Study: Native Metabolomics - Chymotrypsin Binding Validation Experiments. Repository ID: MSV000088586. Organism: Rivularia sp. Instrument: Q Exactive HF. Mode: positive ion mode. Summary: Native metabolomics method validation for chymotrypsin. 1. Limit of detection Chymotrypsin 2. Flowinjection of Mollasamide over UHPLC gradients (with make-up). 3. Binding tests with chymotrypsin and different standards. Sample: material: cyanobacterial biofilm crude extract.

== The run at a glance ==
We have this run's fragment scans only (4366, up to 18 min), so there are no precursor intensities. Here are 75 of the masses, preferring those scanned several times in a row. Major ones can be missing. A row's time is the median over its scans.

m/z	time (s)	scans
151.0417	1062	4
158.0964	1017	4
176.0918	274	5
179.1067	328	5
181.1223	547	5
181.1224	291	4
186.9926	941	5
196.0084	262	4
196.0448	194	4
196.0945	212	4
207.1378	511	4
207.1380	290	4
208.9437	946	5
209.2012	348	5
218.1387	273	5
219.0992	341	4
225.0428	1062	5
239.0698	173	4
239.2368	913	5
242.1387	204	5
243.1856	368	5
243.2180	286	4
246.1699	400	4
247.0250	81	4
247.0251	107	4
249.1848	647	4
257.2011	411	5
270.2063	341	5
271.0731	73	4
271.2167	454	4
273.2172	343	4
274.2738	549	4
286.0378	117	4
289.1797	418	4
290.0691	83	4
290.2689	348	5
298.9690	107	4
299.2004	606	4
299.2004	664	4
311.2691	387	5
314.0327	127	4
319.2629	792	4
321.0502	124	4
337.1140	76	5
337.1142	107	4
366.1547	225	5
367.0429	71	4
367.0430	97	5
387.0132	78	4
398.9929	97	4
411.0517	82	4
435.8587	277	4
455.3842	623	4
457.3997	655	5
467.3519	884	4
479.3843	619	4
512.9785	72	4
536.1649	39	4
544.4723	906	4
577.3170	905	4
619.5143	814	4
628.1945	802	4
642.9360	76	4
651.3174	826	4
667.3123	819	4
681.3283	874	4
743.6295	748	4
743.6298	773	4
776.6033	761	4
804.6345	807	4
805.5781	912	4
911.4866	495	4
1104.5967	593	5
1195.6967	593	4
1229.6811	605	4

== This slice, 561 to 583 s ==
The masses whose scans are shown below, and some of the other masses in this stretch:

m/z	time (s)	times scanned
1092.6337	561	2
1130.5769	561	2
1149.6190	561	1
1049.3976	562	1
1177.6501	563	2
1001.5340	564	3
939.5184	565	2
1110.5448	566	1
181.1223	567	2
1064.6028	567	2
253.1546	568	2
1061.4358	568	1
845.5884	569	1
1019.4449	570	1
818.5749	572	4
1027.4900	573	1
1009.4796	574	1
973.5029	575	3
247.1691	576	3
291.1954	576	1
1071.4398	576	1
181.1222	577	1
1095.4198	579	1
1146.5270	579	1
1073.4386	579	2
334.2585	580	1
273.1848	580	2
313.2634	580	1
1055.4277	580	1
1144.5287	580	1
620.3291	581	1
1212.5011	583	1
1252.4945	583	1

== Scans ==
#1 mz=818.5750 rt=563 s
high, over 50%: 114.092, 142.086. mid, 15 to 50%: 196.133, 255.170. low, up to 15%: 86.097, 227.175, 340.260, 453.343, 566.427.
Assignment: Low-mass fragments fit 142.086 C7H12NO2+, 114.092 C6H12NO+, 86.097 C5H12N+. No formula scored well. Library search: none.

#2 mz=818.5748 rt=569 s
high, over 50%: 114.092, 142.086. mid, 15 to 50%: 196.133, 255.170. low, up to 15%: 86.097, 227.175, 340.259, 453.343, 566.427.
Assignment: Low-mass fragments fit 142.086 C7H12NO2+, 114.092 C6H12NO+, 86.097 C5H12N+. No formula scored well. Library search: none.

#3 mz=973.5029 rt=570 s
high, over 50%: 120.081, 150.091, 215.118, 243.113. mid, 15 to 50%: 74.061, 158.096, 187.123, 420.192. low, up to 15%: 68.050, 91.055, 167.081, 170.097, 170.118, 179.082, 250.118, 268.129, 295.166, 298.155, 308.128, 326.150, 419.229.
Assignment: Low-mass fragments fit 170.118 C9H16NO2+, 170.097 C12H12N+, 158.096 C11H12N+, 150.091 C9H12NO+, 120.081 C8H10N+, 74.061 C3H8NO+, 68.050 C4H6N+. Commonly read as 120.081 (phenylalanine immonium), though other structures fit. No formula scored well. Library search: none.

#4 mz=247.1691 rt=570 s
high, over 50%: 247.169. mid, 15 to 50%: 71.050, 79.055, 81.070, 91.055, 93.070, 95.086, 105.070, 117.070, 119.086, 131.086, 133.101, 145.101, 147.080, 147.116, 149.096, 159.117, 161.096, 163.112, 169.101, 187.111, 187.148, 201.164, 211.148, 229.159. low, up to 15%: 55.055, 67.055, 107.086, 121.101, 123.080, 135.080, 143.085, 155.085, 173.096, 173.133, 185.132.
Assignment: The ion is C16H23O2+. (p = 1.00).
Peak assignments: m/z 55.055 C4H7+; m/z 67.055 C5H7+; m/z 71.050 C4H7O+; m/z 79.055 C6H7+; m/z 81.070 C6H9+; m/z 91.055 C7H7+; m/z 93.070 C7H9+; m/z 95.086 C7H11+; m/z 105.070 C8H9+; m/z 107.086 C8H11+; m/z 117.070 C9H9+; m/z 119.086 C9H11+; m/z 121.101 C9H13+; m/z 123.080 C8H11O+; m/z 131.086 C10H11+; m/z 133.101 C10H13+; m/z 135.080 C9H11O+; m/z 143.085 C11H11+; m/z 145.101 C11H13+; m/z 147.080 C10H11O+; m/z 149.096 C10H13O+ (C6H10O lost); m/z 159.117 C12H15+ (C4H8O2 lost); m/z 161.096 C11H13O+ (C5H10O lost); m/z 163.112 C11H15O+ (C5H8O lost); m/z 169.101 C13H13+; m/z 173.096 C12H13O+ (C4H10O lost); m/z 173.133 C13H17+ (C3H6O2 lost); m/z 187.111 C13H15O+ (C3H8O lost); m/z 187.148 C14H19+ (C2H4O2 lost); m/z 201.164 C15H21+ (CH2O2 lost); m/z 229.159 C16H21O+ (H2O lost); m/z 247.169 precursor

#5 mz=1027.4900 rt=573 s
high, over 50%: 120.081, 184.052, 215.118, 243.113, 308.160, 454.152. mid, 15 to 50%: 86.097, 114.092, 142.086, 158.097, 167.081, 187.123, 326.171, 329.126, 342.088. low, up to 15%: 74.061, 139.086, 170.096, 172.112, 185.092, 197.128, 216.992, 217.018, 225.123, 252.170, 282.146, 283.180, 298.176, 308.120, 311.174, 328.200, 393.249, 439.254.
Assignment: Low-mass fragments fit 158.097 C11H12N+, 142.086 C7H12NO2+, 120.081 C8H10N+, 114.092 C6H12NO+, 86.097 C5H12N+, 74.061 C3H8NO+. Commonly read as 120.081 (phenylalanine immonium), 86.097 (leucine or isoleucine immonium), though other structures fit. No formula scored well. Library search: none.

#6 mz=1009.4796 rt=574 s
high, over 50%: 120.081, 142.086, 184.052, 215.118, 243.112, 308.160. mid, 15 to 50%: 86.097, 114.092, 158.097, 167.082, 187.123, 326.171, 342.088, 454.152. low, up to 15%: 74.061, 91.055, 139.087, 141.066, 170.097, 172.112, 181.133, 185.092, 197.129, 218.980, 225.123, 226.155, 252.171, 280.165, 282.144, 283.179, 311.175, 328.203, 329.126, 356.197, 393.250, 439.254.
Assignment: Low-mass fragments fit 172.112 C12H14N+, 170.097 C12H12N+, 167.082 C8H11N2O2+, 158.097 C11H12N+, 142.086 C7H12NO2+, 139.087 C7H11N2O+, 120.081 C8H10N+, 114.092 C6H12NO+, 86.097 C5H12N+, 74.061 C3H8NO+. Commonly read as 120.081 (phenylalanine immonium), 86.097 (leucine or isoleucine immonium), though other structures fit. No formula scored well. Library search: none.

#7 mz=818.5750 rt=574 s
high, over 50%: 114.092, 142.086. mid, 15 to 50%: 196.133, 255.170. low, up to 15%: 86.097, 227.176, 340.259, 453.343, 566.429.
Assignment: Low-mass fragments fit 142.086 C7H12NO2+, 114.092 C6H12NO+, 86.097 C5H12N+. No formula scored well. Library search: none.

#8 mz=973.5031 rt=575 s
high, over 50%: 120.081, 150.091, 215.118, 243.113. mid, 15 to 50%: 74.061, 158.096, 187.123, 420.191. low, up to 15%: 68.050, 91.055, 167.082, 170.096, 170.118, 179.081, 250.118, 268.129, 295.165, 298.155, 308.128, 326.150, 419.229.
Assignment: Low-mass fragments fit 170.118 C9H16NO2+, 170.096 C12H12N+, 167.082 C8H11N2O2+, 158.096 C11H12N+, 150.091 C9H12NO+, 120.081 C8H10N+, 91.055 C7H7+, 74.061 C3H8NO+, 68.050 C4H6N+. Commonly read as 120.081 (phenylalanine immonium), though other structures fit. No formula scored well. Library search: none.

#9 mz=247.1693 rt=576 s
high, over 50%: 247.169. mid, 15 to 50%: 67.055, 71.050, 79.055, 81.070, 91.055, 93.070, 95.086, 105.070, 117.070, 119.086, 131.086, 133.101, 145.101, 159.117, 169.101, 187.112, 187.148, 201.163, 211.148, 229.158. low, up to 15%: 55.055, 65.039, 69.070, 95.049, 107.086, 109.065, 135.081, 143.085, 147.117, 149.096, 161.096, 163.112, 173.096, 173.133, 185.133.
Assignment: The ion is C16H23O2+. (p = 1.00).
Peak assignments: m/z 55.055 C4H7+; m/z 65.039 C5H5+; m/z 67.055 C5H7+; m/z 69.070 C5H9+; m/z 71.050 C4H7O+; m/z 79.055 C6H7+; m/z 81.070 C6H9+; m/z 91.055 C7H7+; m/z 93.070 C7H9+; m/z 95.049 C6H7O+; m/z 95.086 C7H11+; m/z 105.070 C8H9+; m/z 107.086 C8H11+; m/z 109.065 C7H9O+; m/z 117.070 C9H9+; m/z 119.086 C9H11+; m/z 131.086 C10H11+; m/z 133.101 C10H13+; m/z 135.081 C9H11O+; m/z 143.085 C11H11+; m/z 145.101 C11H13+; m/z 147.117 C11H15+; m/z 149.096 C10H13O+ (C6H10O lost); m/z 159.117 C12H15+ (C4H8O2 lost); m/z 161.096 C11H13O+ (C5H10O lost); m/z 163.112 C11H15O+ (C5H8O lost); m/z 169.101 C13H13+; m/z 173.096 C12H13O+ (C4H10O lost); m/z 173.133 C13H17+ (C3H6O2 lost); m/z 185.133 C14H17+ (C2H6O2 lost); m/z 187.112 C13H15O+ (C3H8O lost); m/z 187.148 C14H19+ (C2H4O2 lost); m/z 201.163 C15H21+ (CH2O2 lost); m/z 211.148 C16H19+ (2 H2O lost); m/z 247.169 precursor

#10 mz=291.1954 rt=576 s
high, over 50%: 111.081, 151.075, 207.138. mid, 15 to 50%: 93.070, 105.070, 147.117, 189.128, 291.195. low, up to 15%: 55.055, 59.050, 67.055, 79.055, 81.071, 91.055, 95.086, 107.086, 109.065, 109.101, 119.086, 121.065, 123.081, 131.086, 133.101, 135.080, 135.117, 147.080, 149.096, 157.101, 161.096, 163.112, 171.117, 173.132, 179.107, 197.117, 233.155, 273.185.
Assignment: The ion is C18H27O3+. (p = 0.99).
Peak assignments: m/z 55.055 C4H7+; m/z 59.050 C3H7O+; m/z 67.055 C5H7+; m/z 79.055 C6H7+; m/z 81.071 C6H9+; m/z 91.055 C7H7+; m/z 93.070 C7H9+; m/z 95.086 C7H11+; m/z 105.070 C8H9+; m/z 107.086 C8H11+; m/z 109.065 C7H9O+; m/z 109.101 C8H13+; m/z 111.081 C7H11O+; m/z 119.086 C9H11+; m/z 121.065 C8H9O+; m/z 123.081 C8H11O+; m/z 131.086 C10H11+; m/z 133.101 C10H13+; m/z 135.080 C9H11O+; m/z 135.117 C10H15+; m/z 147.080 C10H11O+; m/z 147.117 C11H15+; m/z 149.096 C10H13O+; m/z 151.075 C9H11O2+; m/z 157.101 C12H13+; m/z 161.096 C11H13O+; m/z 163.112 C11H15O+; m/z 171.117 C13H15+; m/z 173.132 C13H17+; m/z 179.107 C11H15O2+; m/z 189.128 C13H17O+; m/z 197.117 C11H17O3+ (C7H10 lost); m/z 207.138 C13H19O2+ (C5H8O lost); m/z 233.155 C15H21O2+ (C3H6O lost); m/z 273.185 C18H25O2+ (H2O lost); m/z 291.195 precursor

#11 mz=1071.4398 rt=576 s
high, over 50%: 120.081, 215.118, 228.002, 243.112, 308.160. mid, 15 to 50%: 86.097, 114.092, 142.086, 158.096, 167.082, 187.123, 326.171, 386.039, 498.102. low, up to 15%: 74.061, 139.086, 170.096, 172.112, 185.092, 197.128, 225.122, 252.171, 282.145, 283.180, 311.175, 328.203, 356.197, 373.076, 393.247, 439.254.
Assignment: Low-mass fragments fit 172.112 C12H14N+, 170.096 C12H12N+, 167.082 C8H11N2O2+, 158.096 C11H12N+, 142.086 C7H12NO2+, 120.081 C8H10N+, 114.092 C6H12NO+, 86.097 C5H12N+, 74.061 C3H8NO+. Commonly read as 120.081 (phenylalanine immonium), 86.097 (leucine or isoleucine immonium), though other structures fit. No formula scored well. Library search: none.

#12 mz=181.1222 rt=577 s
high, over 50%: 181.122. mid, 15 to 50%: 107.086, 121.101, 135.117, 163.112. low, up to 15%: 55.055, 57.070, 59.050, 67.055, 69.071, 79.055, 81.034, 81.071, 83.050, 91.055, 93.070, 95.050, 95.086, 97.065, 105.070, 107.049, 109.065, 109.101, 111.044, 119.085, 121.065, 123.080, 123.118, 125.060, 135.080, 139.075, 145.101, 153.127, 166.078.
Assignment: [M+H]+ of Dihydroactinidiolide (C11H16O2); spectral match. CC1(C)CCCC2(C)OC(=O)C=C12 Stereochemistry is not determined.
Peak assignments: m/z 55.055 C4H7+; m/z 57.070 C4H9+; m/z 59.050 C3H7O+; m/z 67.055 C5H7+; m/z 69.071 C5H9+; m/z 79.055 C6H7+; m/z 81.071 C6H9+; m/z 91.055 C7H7+ (C4H10O2 lost); m/z 93.070 C7H9+ (C4H8O2 lost); m/z 95.086 C7H11+ (C4H6O2 lost); m/z 97.065 C6H9O+ (C5H8O lost); m/z 105.070 C8H9+ (C3H8O2 lost); m/z 107.049 C7H7O+ (C4H10O lost); m/z 107.086 C8H11+ (C3H6O2 lost); m/z 109.101 C8H13+ (C3H4O2 lost); m/z 111.044 C6H7O2+ (C5H10 lost); m/z 119.085 C9H11+ (C2H6O2 lost); m/z 121.065 C8H9O+ (C3H8O lost); m/z 121.101 C9H13+ (C2H4O2 lost); m/z 123.080 C8H11O+ (C3H6O lost); m/z 125.060 C7H9O2+ (C4H8 lost); m/z 135.117 C10H15+ (CH2O2 lost); m/z 139.075 C8H11O2+ (C3H6 lost); m/z 145.101 C11H13+ (2 H2O lost); m/z 153.127 C10H17O+ (CO lost); m/z 163.112 C11H15O+ (H2O lost); m/z 181.122 precursor

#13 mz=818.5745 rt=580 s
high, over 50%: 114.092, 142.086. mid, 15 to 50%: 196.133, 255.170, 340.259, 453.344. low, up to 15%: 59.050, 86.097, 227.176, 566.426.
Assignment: Low-mass fragments fit 142.086 C7H12NO2+, 114.092 C6H12NO+, 86.097 C5H12N+. No formula scored well. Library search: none.

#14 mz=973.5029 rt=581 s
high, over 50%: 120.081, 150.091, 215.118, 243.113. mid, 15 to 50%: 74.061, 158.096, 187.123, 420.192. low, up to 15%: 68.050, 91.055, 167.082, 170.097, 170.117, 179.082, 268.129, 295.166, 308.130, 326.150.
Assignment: Low-mass fragments fit 170.097 C12H12N+, 167.082 C8H11N2O2+, 150.091 C9H12NO+, 120.081 C8H10N+. Commonly read as 120.081 (phenylalanine immonium), though other structures fit. No formula scored well. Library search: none.

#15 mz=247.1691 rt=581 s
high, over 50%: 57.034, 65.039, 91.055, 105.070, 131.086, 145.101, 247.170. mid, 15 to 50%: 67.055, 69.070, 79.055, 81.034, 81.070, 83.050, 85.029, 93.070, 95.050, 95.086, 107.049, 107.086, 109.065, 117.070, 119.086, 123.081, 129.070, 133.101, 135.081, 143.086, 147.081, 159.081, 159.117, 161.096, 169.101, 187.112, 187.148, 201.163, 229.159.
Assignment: The ion is C16H23O2+. (p = 1.00).
Peak assignments: m/z 57.034 C3H5O+; m/z 65.039 C5H5+; m/z 67.055 C5H7+; m/z 69.070 C5H9+; m/z 79.055 C6H7+; m/z 81.034 C5H5O+; m/z 81.070 C6H9+; m/z 83.050 C5H7O+; m/z 85.029 C4H5O2+; m/z 91.055 C7H7+; m/z 93.070 C7H9+; m/z 95.050 C6H7O+; m/z 95.086 C7H11+; m/z 105.070 C8H9+; m/z 107.049 C7H7O+; m/z 107.086 C8H11+; m/z 109.065 C7H9O+; m/z 117.070 C9H9+; m/z 119.086 C9H11+; m/z 123.081 C8H11O+; m/z 129.070 C10H9+; m/z 131.086 C10H11+; m/z 133.101 C10H13+; m/z 135.081 C9H11O+; m/z 143.086 C11H11+; m/z 145.101 C11H13+; m/z 147.081 C10H11O+; m/z 159.081 C11H11O+ (C5H12O lost); m/z 159.117 C12H15+ (C4H8O2 lost); m/z 161.096 C11H13O+ (C5H10O lost); m/z 169.101 C13H13+; m/z 187.112 C13H15O+ (C3H8O lost); m/z 187.148 C14H19+ (C2H4O2 lost); m/z 201.163 C15H21+ (CH2O2 lost); m/z 229.159 C16H21O+ (H2O lost); m/z 247.170 precursor

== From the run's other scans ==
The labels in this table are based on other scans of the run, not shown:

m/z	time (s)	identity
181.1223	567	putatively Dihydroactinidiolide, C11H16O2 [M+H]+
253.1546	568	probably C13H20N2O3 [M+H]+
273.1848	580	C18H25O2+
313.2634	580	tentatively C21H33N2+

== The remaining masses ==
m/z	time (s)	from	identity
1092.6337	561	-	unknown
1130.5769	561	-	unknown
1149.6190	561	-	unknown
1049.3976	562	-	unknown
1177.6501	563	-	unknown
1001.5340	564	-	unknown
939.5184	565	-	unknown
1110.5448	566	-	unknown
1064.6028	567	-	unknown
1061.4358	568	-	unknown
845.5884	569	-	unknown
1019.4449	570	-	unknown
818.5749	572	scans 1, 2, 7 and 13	unknown
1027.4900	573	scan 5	unknown
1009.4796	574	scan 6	unknown
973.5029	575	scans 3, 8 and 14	unknown
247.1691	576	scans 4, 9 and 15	C16H23O2+
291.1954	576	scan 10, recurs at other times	C18H27O3+ (perhaps background, or a peak's tail)
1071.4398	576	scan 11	unknown
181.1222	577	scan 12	putatively Dihydroactinidiolide, C11H16O2 [M+H]+
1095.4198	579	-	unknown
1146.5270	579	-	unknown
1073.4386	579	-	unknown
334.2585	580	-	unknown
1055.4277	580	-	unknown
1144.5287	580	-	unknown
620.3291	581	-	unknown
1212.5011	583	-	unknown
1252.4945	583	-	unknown